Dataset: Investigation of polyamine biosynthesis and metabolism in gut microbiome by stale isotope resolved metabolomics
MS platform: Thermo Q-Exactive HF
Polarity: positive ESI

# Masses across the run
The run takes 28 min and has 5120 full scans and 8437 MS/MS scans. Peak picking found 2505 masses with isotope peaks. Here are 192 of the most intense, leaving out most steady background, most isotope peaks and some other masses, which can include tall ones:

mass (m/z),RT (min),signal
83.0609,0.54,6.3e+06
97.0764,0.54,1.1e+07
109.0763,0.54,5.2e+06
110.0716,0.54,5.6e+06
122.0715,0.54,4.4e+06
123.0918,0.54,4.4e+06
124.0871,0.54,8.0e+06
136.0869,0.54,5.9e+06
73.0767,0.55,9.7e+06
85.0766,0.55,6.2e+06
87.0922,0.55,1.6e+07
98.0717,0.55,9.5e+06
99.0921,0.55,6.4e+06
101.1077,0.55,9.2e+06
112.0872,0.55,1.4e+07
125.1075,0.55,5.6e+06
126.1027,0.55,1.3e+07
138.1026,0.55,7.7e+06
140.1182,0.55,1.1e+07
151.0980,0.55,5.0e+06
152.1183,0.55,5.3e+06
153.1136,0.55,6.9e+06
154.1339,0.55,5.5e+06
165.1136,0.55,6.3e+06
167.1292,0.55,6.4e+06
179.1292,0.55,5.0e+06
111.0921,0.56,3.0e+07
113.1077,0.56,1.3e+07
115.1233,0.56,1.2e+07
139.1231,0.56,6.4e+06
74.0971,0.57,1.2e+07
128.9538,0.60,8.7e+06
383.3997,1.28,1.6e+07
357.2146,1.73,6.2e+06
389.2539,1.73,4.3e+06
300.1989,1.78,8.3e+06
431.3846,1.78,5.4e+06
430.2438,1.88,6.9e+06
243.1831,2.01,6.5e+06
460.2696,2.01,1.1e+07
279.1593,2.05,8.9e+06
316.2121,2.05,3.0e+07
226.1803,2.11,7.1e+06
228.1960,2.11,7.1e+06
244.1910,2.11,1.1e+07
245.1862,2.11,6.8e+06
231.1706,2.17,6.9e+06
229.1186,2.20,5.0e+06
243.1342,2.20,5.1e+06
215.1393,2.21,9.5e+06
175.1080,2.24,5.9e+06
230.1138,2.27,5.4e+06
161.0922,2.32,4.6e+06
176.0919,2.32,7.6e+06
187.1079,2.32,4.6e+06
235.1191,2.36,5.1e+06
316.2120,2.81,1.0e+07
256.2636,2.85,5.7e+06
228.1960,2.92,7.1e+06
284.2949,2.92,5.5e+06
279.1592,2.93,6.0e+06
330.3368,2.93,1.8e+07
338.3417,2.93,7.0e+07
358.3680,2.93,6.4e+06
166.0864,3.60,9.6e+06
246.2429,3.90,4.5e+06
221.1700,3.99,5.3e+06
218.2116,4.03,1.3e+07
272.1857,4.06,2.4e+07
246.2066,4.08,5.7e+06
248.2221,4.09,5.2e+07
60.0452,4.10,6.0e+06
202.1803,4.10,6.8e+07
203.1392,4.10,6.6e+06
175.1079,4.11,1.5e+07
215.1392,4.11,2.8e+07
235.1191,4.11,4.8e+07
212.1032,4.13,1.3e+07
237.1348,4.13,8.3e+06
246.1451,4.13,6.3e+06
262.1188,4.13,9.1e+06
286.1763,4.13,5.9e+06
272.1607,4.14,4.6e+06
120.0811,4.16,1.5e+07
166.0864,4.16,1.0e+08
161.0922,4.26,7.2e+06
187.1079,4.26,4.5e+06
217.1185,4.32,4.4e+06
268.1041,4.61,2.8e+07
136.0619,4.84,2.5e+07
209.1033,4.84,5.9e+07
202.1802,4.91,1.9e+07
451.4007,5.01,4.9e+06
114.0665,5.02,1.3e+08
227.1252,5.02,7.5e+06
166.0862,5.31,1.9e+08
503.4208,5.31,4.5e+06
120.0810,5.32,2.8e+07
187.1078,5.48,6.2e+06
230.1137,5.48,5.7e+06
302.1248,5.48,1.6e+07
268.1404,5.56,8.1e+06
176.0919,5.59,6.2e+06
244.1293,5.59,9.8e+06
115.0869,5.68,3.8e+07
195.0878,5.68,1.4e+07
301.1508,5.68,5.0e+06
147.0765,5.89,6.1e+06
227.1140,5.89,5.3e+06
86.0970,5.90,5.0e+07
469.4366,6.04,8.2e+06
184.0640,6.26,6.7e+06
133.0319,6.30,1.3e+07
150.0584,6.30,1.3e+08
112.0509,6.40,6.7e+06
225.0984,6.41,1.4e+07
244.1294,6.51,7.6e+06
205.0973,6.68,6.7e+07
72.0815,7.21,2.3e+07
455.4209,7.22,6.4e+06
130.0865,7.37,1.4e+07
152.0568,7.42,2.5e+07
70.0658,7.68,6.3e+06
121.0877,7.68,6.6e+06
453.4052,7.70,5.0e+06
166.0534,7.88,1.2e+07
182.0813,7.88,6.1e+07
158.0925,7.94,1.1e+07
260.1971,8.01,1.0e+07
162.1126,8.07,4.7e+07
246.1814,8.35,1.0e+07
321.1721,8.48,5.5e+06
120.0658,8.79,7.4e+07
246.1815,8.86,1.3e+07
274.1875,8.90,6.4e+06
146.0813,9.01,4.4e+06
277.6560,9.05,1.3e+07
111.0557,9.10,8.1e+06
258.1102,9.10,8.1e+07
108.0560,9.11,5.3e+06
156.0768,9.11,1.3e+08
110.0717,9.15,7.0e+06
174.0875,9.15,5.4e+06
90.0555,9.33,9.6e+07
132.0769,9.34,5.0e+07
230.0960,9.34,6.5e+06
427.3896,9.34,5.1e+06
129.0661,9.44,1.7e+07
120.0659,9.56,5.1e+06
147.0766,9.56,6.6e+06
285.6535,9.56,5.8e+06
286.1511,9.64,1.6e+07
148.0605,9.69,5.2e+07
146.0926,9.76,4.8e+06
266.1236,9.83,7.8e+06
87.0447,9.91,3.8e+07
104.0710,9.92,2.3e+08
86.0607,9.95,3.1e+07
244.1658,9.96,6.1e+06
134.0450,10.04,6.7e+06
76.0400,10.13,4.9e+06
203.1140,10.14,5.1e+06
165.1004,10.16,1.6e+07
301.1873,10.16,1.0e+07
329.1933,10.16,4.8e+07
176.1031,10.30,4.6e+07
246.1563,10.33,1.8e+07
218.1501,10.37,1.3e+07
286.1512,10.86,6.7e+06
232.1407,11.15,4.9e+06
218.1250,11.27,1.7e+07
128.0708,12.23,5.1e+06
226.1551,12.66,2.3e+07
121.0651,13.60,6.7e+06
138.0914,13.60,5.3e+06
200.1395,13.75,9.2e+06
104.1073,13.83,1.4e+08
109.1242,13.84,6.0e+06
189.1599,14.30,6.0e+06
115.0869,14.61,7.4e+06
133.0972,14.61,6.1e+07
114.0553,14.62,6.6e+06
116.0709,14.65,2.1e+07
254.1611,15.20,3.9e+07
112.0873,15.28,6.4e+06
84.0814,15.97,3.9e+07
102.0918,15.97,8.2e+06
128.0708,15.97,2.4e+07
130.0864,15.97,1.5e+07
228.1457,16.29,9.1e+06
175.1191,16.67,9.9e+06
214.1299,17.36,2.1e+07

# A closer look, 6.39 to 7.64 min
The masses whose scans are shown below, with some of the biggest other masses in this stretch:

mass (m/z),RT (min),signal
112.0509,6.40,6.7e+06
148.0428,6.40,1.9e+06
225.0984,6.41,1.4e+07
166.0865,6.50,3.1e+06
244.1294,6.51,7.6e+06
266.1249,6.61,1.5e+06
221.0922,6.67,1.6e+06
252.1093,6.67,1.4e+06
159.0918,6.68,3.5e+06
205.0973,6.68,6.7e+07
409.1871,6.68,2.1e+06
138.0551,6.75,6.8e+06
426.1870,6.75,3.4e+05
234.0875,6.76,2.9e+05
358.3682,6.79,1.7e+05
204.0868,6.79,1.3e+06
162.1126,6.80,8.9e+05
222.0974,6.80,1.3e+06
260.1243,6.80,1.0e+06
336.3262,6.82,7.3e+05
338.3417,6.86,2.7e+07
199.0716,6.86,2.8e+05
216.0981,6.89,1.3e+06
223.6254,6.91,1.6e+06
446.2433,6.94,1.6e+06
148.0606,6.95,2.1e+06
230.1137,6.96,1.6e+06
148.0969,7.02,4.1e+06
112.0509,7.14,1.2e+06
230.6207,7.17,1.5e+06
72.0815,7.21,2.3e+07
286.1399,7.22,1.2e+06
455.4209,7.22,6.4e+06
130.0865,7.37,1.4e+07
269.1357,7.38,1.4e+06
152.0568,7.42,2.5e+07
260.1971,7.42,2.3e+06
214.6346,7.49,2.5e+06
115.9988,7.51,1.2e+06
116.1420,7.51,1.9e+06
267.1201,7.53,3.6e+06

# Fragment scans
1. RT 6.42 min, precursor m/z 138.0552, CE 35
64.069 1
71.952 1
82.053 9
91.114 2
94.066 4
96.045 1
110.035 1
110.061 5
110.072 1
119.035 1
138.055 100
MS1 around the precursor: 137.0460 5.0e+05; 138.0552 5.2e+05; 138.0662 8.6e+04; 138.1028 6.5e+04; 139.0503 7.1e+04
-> Ion formula C7H8NO2+; adduct and structure open.

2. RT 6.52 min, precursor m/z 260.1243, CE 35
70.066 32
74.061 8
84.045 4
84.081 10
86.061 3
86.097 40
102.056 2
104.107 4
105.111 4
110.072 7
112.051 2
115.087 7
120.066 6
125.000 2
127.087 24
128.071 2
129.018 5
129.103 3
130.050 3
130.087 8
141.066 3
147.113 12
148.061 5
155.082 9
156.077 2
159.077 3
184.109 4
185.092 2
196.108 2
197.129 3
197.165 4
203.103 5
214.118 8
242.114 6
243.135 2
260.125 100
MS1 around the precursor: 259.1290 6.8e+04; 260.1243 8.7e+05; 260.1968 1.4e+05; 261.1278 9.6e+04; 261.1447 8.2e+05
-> C10H18N3O5+; most likely C10H17N3O5 as [M+H]+. No structure assigned.
Peak formulas, by exact mass: m/z 70.066 C4H8N+ | m/z 74.061 C3H8NO+ | m/z 84.045 C4H6NO+ | m/z 84.081 C5H10N+ | m/z 86.061 C4H8NO+ | m/z 86.097 C5H12N+ | m/z 102.056 C4H8NO2+ | m/z 104.107 C5H14NO+ | m/z 110.072 C5H8N3+ | m/z 112.051 C4H6N3O+ | m/z 115.087 C5H11N2O+ | m/z 120.066 C4H10NO3+ | m/z 127.087 C6H11N2O+ | m/z 128.071 C6H10NO2+ | m/z 129.018 C5H5O4+ | m/z 129.103 C6H13N2O+ | m/z 130.050 C5H8NO3+ | m/z 130.087 C6H12NO2+ | m/z 141.066 C6H9N2O2+ | m/z 147.113 C6H15N2O2+ | m/z 148.061 C5H10NO4+ | m/z 155.082 C7H11N2O2+ | m/z 156.077 C6H10N3O2+ | m/z 159.077 C6H11N2O3+ | m/z 184.109 C8H14N3O2+ (loss of C2H4O3) | m/z 185.092 C8H13N2O3+ (loss of C2H5NO2) | m/z 196.108 C9H14N3O2+ (loss of CH2O2 + H2O) | m/z 203.103 C8H15N2O4+ (loss of C2H3NO) | m/z 242.114 C10H16N3O4+ (loss of H2O) | m/z 260.125 C10H18N3O5+ (precursor)

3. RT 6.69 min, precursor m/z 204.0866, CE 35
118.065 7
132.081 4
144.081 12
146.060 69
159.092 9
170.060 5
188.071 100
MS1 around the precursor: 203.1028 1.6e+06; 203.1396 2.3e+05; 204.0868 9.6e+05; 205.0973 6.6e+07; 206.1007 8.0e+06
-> Not annotated.

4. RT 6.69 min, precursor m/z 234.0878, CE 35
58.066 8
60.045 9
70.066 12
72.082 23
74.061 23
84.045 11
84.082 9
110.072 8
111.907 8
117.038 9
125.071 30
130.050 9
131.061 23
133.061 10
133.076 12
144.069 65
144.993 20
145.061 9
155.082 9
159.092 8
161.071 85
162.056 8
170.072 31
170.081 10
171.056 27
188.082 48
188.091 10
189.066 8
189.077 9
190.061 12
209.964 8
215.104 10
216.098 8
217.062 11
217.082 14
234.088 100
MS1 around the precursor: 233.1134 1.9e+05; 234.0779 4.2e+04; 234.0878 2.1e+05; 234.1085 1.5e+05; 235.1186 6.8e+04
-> C11H12N3O3+; most likely C11H11N3O3 as [M+H]+. No structure assigned. The spectrum may be mixed.
Peak formulas, by exact mass: m/z 58.066 C3H8N+ | m/z 60.045 C2H6NO+ | m/z 70.066 C4H8N+ | m/z 74.061 C3H8NO+ | m/z 84.045 C4H6NO+ | m/z 110.072 C5H8N3+ | m/z 125.071 C6H9N2O+ | m/z 130.050 C5H8NO3+ | m/z 131.061 C8H7N2+ | m/z 133.076 C8H9N2+ | m/z 144.069 C9H8N2+• | m/z 145.061 C5H9N2O3+ (loss of C6H3N) | m/z 159.092 C10H11N2+ (loss of CHNO3) | m/z 161.071 C9H9N2O+ (loss of C2H3NO2) | m/z 162.056 C9H8NO2+ (loss of C2H4N2O) | m/z 170.072 C10H8N3+ (loss of CH2O2 + H2O) | m/z 171.056 C10H7N2O+ (loss of CH5NO2) | m/z 188.082 C10H10N3O+ (loss of CH2O2) | m/z 189.066 C10H9N2O2+ (loss of CH3NO) | m/z 190.061 C9H8N3O2+ (loss of C2H4O) | m/z 217.062 C11H9N2O3+ (loss of NH3) | m/z 234.088 C11H12N3O3+ (precursor)

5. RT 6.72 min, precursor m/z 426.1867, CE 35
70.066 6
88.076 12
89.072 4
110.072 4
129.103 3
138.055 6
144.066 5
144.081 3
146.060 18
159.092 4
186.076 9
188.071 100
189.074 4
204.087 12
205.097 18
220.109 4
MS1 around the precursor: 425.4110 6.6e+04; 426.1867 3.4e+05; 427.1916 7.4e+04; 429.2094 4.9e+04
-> Tentative formulas, best first: C19H28N3O8+, score 0.18. Fragments with one fitting formula: 88.076 C4H10NO+, 70.066 C4H8N+.

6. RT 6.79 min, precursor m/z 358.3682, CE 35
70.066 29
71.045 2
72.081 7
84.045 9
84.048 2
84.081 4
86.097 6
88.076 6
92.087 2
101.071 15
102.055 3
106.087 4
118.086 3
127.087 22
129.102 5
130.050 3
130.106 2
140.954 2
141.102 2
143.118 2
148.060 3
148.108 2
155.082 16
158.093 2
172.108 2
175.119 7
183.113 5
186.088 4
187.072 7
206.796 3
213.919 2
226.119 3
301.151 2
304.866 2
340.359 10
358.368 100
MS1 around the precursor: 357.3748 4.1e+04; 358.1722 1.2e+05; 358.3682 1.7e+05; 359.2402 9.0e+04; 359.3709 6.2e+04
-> Best ion formula, uncertain: C22H48NO2+.

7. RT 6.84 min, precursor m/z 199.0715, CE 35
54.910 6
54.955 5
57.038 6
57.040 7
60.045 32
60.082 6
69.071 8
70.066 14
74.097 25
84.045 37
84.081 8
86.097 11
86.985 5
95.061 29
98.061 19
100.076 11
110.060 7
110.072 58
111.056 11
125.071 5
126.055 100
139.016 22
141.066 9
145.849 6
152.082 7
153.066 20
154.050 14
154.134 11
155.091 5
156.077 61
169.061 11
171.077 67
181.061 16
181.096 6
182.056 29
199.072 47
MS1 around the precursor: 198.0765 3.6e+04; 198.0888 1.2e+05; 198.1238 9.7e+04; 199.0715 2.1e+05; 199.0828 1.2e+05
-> Best ion formula, uncertain: C8H11N2O4+.
Peak formulas, by exact mass: m/z 60.045 C2H6NO+ | m/z 69.071 C5H9+ | m/z 70.066 C4H8N+ | m/z 84.045 C4H6NO+ | m/z 84.081 C5H10N+ | m/z 95.061 C5H7N2+ | m/z 98.061 C5H8NO+ | m/z 100.076 C5H10NO+ (loss of C3HNO3) | m/z 110.060 C6H8NO+ (loss of C2H3NO3) | m/z 111.056 C5H7N2O+ (loss of C3H4O3) | m/z 125.071 C6H9N2O+ (loss of C2H2O3) | m/z 126.055 C6H8NO2+ (loss of C2H3NO2) | m/z 141.066 C6H9N2O2+ (loss of C2H2O2) | m/z 153.066 C7H9N2O2+ (loss of CH2O2) | m/z 154.050 C7H8NO3+ (loss of CH3NO) | m/z 169.061 C7H9N2O3+ (loss of CH2O) | m/z 171.077 C7H11N2O3+ (loss of CO) | m/z 181.061 C8H9N2O3+ (loss of H2O) | m/z 199.072 C8H11N2O4+ (precursor)

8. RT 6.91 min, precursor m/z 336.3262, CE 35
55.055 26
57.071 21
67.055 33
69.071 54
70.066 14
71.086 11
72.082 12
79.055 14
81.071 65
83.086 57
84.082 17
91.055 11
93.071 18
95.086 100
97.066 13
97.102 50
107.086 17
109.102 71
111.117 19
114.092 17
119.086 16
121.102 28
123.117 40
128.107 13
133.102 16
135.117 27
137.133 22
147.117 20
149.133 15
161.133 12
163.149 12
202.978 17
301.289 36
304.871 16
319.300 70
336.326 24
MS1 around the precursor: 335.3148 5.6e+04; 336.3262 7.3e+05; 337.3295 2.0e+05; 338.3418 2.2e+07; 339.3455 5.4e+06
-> C22H42NO+; most likely C22H41NO as [M+H]+. No structure assigned.
Peak formulas, by exact mass: m/z 55.055 C4H7+ | m/z 57.071 C4H9+ | m/z 67.055 C5H7+ | m/z 69.071 C5H9+ | m/z 70.066 C4H8N+ | m/z 71.086 C5H11+ | m/z 72.082 C4H10N+ | m/z 79.055 C6H7+ | m/z 81.071 C6H9+ | m/z 83.086 C6H11+ | m/z 84.082 C5H10N+ | m/z 91.055 C7H7+ | m/z 93.071 C7H9+ | m/z 95.086 C7H11+ | m/z 97.066 C6H9O+ | m/z 97.102 C7H13+ | m/z 107.086 C8H11+ | m/z 109.102 C8H13+ | m/z 111.117 C8H15+ | m/z 114.092 C6H12NO+ | m/z 119.086 C9H11+ | m/z 121.102 C9H13+ | m/z 123.117 C9H15+ | m/z 128.107 C7H14NO+ | m/z 133.102 C10H13+ | m/z 135.117 C10H15+ | m/z 137.133 C10H17+ | m/z 147.117 C11H15+ | m/z 149.133 C11H17+ | m/z 161.133 C12H17+ | m/z 163.149 C12H19+ | m/z 319.300 C22H39O+ (loss of NH3) | m/z 336.326 C22H42NO+ (precursor)

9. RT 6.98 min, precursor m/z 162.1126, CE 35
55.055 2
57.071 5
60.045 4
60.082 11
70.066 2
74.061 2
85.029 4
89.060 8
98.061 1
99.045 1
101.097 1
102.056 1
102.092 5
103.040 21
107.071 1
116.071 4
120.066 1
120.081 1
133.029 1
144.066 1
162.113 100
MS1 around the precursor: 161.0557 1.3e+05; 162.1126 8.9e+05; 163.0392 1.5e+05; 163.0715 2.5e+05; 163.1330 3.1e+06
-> Ion formula C7H16NO3+; adduct and structure open. Likely class: Organonitrogen compounds.
Peak formulas, by exact mass: m/z 55.055 C4H7+ | m/z 57.071 C4H9+ | m/z 60.045 C2H6NO+ | m/z 60.082 C3H10N+ | m/z 70.066 C4H8N+ (loss of C3H8O3) | m/z 74.061 C3H8NO+ (loss of C4H8O2) | m/z 85.029 C4H5O2+ | m/z 89.060 C4H9O2+ (loss of C3H7NO) | m/z 98.061 C5H8NO+ | m/z 101.097 C6H13O+ (loss of CH3NO2) | m/z 102.056 C4H8NO2+ (loss of C3H8O) | m/z 102.092 C5H12NO+ (loss of C2H4O2) | m/z 103.040 C4H7O3+ (loss of C3H9N) | m/z 107.071 C4H11O3+ (loss of C3H5N) | m/z 116.071 C5H10NO2+ (loss of C2H6O) | m/z 120.066 C4H10NO3+ (loss of C3H6) | m/z 162.113 C7H16NO3+ (precursor)

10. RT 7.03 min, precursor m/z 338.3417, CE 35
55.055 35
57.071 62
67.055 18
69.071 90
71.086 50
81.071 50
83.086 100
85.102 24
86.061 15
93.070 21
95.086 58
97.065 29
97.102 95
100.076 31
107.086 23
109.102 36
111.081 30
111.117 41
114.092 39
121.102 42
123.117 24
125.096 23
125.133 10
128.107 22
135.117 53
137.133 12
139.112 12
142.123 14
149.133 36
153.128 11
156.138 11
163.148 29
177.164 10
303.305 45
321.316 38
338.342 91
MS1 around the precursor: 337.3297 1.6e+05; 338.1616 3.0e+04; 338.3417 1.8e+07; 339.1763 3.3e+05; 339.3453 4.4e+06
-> Ion formula C22H44NO+; adduct and structure open. Likely class: Fatty Acyls. May be an in-source fragment.
Peak formulas, by exact mass: m/z 55.055 C4H7+ | m/z 57.071 C4H9+ | m/z 67.055 C5H7+ | m/z 69.071 C5H9+ | m/z 71.086 C5H11+ | m/z 81.071 C6H9+ | m/z 83.086 C6H11+ | m/z 85.102 C6H13+ | m/z 86.061 C4H8NO+ | m/z 93.070 C7H9+ | m/z 95.086 C7H11+ | m/z 97.065 C6H9O+ | m/z 97.102 C7H13+ | m/z 100.076 C5H10NO+ | m/z 107.086 C8H11+ | m/z 109.102 C8H13+ | m/z 111.081 C7H11O+ | m/z 111.117 C8H15+ | m/z 114.092 C6H12NO+ | m/z 121.102 C9H13+ | m/z 123.117 C9H15+ | m/z 125.096 C8H13O+ | m/z 125.133 C9H17+ | m/z 128.107 C7H14NO+ | m/z 135.117 C10H15+ | m/z 137.133 C10H17+ | m/z 139.112 C9H15O+ | m/z 142.123 C8H16NO+ | m/z 149.133 C11H17+ | m/z 153.128 C10H17O+ | m/z 156.138 C9H18NO+ | m/z 163.148 C12H19+ | m/z 177.164 C13H21+ | m/z 321.316 C22H41O+ (loss of NH3) | m/z 338.342 C22H44NO+ (precursor)

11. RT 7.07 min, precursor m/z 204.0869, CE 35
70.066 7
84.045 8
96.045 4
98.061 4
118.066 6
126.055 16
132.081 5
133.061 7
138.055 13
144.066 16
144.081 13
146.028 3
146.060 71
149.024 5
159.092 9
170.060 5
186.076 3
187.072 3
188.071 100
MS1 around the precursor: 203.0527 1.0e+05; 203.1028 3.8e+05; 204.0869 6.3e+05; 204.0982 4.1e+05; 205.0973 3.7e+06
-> Ion formula C8H14NO5+; adduct and structure open. A better scan would help confirm this. Some main peaks are unassigned, so the spectrum may be mixed.

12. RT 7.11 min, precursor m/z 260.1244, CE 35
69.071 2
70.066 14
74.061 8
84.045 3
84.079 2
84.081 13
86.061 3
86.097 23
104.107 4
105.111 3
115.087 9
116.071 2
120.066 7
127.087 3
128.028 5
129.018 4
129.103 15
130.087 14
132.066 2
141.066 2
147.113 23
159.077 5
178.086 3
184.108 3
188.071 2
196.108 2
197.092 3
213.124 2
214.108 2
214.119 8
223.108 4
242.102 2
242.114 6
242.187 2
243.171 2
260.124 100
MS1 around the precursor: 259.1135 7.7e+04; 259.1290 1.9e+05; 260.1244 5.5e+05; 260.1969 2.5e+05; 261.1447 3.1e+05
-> C10H18N3O5+; most likely C10H17N3O5 as [M+H]+. No structure assigned. Likely class: Carboxylic acids and derivatives.
Peak formulas, by exact mass: m/z 69.071 C5H9+ | m/z 70.066 C4H8N+ | m/z 74.061 C3H8NO+ | m/z 84.045 C4H6NO+ | m/z 84.081 C5H10N+ | m/z 86.061 C4H8NO+ | m/z 86.097 C5H12N+ | m/z 104.107 C5H14NO+ | m/z 115.087 C5H11N2O+ | m/z 116.071 C5H10NO2+ | m/z 120.066 C4H10NO3+ | m/z 127.087 C6H11N2O+ | m/z 129.018 C5H5O4+ | m/z 129.103 C6H13N2O+ | m/z 130.087 C6H12NO2+ | m/z 132.066 C5H10NO3+ | m/z 141.066 C6H9N2O2+ | m/z 147.113 C6H15N2O2+ | m/z 159.077 C6H11N2O3+ | m/z 196.108 C9H14N3O2+ (loss of CH2O2 + H2O) | m/z 197.092 C9H13N2O3+ (loss of CH5NO2) | m/z 214.119 C9H16N3O3+ (loss of CH2O2) | m/z 242.114 C10H16N3O4+ (loss of H2O) | m/z 260.124 C10H18N3O5+ (precursor)

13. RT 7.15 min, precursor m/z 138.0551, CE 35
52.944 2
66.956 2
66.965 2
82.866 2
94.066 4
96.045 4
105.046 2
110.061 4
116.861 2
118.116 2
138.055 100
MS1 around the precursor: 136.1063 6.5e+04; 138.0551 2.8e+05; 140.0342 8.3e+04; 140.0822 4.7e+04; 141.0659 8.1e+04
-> Ion formula C7H8NO2+; adduct and structure open.

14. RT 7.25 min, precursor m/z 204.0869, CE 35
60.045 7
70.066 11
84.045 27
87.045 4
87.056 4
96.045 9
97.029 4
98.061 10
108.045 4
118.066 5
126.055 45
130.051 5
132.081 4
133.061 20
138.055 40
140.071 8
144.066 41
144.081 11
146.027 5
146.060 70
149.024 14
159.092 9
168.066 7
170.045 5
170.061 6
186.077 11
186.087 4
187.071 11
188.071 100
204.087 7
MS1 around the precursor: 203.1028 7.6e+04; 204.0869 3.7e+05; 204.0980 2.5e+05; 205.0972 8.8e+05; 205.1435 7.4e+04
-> Best ion formula, uncertain: C8H14NO5+. Some main peaks are unassigned, so the spectrum may be mixed.

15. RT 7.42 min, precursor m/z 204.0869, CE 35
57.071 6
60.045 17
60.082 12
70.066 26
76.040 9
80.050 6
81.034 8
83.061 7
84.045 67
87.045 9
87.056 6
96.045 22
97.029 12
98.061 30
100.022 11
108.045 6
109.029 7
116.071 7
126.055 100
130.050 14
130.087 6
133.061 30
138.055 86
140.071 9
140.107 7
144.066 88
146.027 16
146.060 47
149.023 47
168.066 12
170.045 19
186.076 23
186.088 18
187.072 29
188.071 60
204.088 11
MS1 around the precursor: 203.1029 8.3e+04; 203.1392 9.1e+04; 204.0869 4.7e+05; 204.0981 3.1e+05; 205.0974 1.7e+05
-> Ion formula C8H14NO5+; adduct and structure open.
Ranked candidates: 0.10 N-Acetyl-D-Mannosamine, CC(=O)NC(C=O)C(O)C(O)C(O)CO as [M+H-H2O]+ | 0.07 N-acetylglucosamine, CC(=O)NC1C(O)OC(CO)C(O)C1O as [M+H-H2O]+ | 0.03 CC1=NC2C(O1)OC(CO)C(O)C2O as [M+H]+ | 0.80 other
Peak formulas, by exact mass: m/z 57.071 C4H9+ | m/z 60.045 C2H6NO+ | m/z 60.082 C3H10N+ | m/z 70.066 C4H8N+ | m/z 76.040 C2H6NO2+ | m/z 80.050 C5H6N+ | m/z 81.034 C5H5O+ | m/z 84.045 C4H6NO+ | m/z 87.045 C4H7O2+ | m/z 96.045 C5H6NO+ | m/z 97.029 C5H5O2+ | m/z 98.061 C5H8NO+ | m/z 108.045 C6H6NO+ | m/z 109.029 C6H5O2+ | m/z 116.071 C5H10NO2+ (loss of C3H4O3) | m/z 126.055 C6H8NO2+ (loss of C2H6O3) | m/z 130.050 C5H8NO3+ (loss of C3H6O2) | m/z 130.087 C6H12NO2+ (loss of C2H2O3) | m/z 138.055 C7H8NO2+ | m/z 140.071 C7H10NO2+ (loss of CH2O2 + H2O) | m/z 144.066 C6H10NO3+ (loss of C2H4O2) | m/z 168.066 C8H10NO3+ (loss of 2 H2O) | m/z 170.045 C7H8NO4+ | m/z 186.076 C8H12NO4+ (loss of H2O) | m/z 204.088 C8H14NO5+ (precursor)

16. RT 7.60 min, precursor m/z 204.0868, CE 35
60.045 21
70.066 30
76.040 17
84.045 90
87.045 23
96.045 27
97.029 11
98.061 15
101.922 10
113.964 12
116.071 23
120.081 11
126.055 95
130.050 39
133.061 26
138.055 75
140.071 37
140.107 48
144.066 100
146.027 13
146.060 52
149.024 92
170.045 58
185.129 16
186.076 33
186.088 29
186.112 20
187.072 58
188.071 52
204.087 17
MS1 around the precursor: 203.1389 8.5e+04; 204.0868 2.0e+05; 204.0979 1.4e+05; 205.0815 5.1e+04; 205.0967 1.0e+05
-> Ion formula C8H14NO5+; adduct and structure open.
Ranked candidates: 0.05 CC1=NC2C(O1)OC(CO)C(O)C2O as [M+H]+ | 0.05 N-acetylglucosamine, CC(=O)NC1C(O)OC(CO)C(O)C1O as [M+H-H2O]+ | 0.90 other
Peak formulas, by exact mass: m/z 60.045 C2H6NO+ | m/z 70.066 C4H8N+ | m/z 76.040 C2H6NO2+ | m/z 84.045 C4H6NO+ | m/z 87.045 C4H7O2+ | m/z 96.045 C5H6NO+ | m/z 97.029 C5H5O2+ | m/z 98.061 C5H8NO+ | m/z 116.071 C5H10NO2+ (loss of C3H4O3) | m/z 126.055 C6H8NO2+ (loss of C2H6O3) | m/z 130.050 C5H8NO3+ (loss of C3H6O2) | m/z 138.055 C7H8NO2+ | m/z 140.071 C7H10NO2+ (loss of CH2O2 + H2O) | m/z 144.066 C6H10NO3+ (loss of C2H4O2) | m/z 170.045 C7H8NO4+ | m/z 186.076 C8H12NO4+ (loss of H2O) | m/z 204.087 C8H14NO5+ (precursor)

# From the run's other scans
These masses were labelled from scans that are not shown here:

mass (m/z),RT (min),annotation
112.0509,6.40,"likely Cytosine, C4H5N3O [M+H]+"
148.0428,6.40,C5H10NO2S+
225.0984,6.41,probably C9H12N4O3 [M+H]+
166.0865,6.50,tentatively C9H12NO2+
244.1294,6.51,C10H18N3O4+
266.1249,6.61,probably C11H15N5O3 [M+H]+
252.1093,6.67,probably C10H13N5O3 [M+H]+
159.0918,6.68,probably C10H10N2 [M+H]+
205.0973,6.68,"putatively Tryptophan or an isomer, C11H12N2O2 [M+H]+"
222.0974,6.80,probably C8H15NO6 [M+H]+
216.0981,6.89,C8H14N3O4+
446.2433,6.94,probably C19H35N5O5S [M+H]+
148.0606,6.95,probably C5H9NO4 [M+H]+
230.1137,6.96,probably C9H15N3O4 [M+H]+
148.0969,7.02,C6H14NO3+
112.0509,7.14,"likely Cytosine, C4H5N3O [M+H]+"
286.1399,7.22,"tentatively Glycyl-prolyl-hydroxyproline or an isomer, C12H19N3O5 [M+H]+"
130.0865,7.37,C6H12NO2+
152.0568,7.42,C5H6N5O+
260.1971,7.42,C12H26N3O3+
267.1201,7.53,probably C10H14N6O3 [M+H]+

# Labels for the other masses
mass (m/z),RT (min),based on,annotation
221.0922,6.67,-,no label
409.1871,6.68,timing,probably [2M+H]+ of the molecule that gives 205.0973 (putatively Tryptophan or an isomer)
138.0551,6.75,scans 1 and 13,probably C7H8NO2+
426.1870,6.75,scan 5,no label
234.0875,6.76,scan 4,probably C11H11N3O3 [M+H]+ (the spectrum may be mixed)
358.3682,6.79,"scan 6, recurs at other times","tentatively C22H48NO2+ (perhaps background, or a peak's tail)"
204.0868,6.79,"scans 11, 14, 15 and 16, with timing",probably [M+H-H2O]+ of the molecule that gives 222.0974 (C8H15NO6)
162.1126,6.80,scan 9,C7H16NO3+
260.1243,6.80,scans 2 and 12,probably C10H17N3O5 [M+H]+
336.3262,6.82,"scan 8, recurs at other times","probably C22H41NO [M+H]+ (perhaps background, or a peak's tail)"
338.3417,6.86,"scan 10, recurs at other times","C22H44NO+ (perhaps background, or a peak's tail)"
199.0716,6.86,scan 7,tentatively C8H11N2O4+
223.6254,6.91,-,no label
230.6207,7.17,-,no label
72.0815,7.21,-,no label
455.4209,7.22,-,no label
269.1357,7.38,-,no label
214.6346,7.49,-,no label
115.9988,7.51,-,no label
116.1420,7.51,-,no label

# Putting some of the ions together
- At 6.68 min, 2 masses probably come from one molecule, putatively Tryptophan or an isomer (C11H12N2O2): 205.0973 [M+H]+ and 409.1871 [2M+H]+.
- At 6.80 min, 2 masses probably come from one molecule, C8H15NO6: 222.0974 [M+H]+ and 204.0868 [M+H-H2O]+.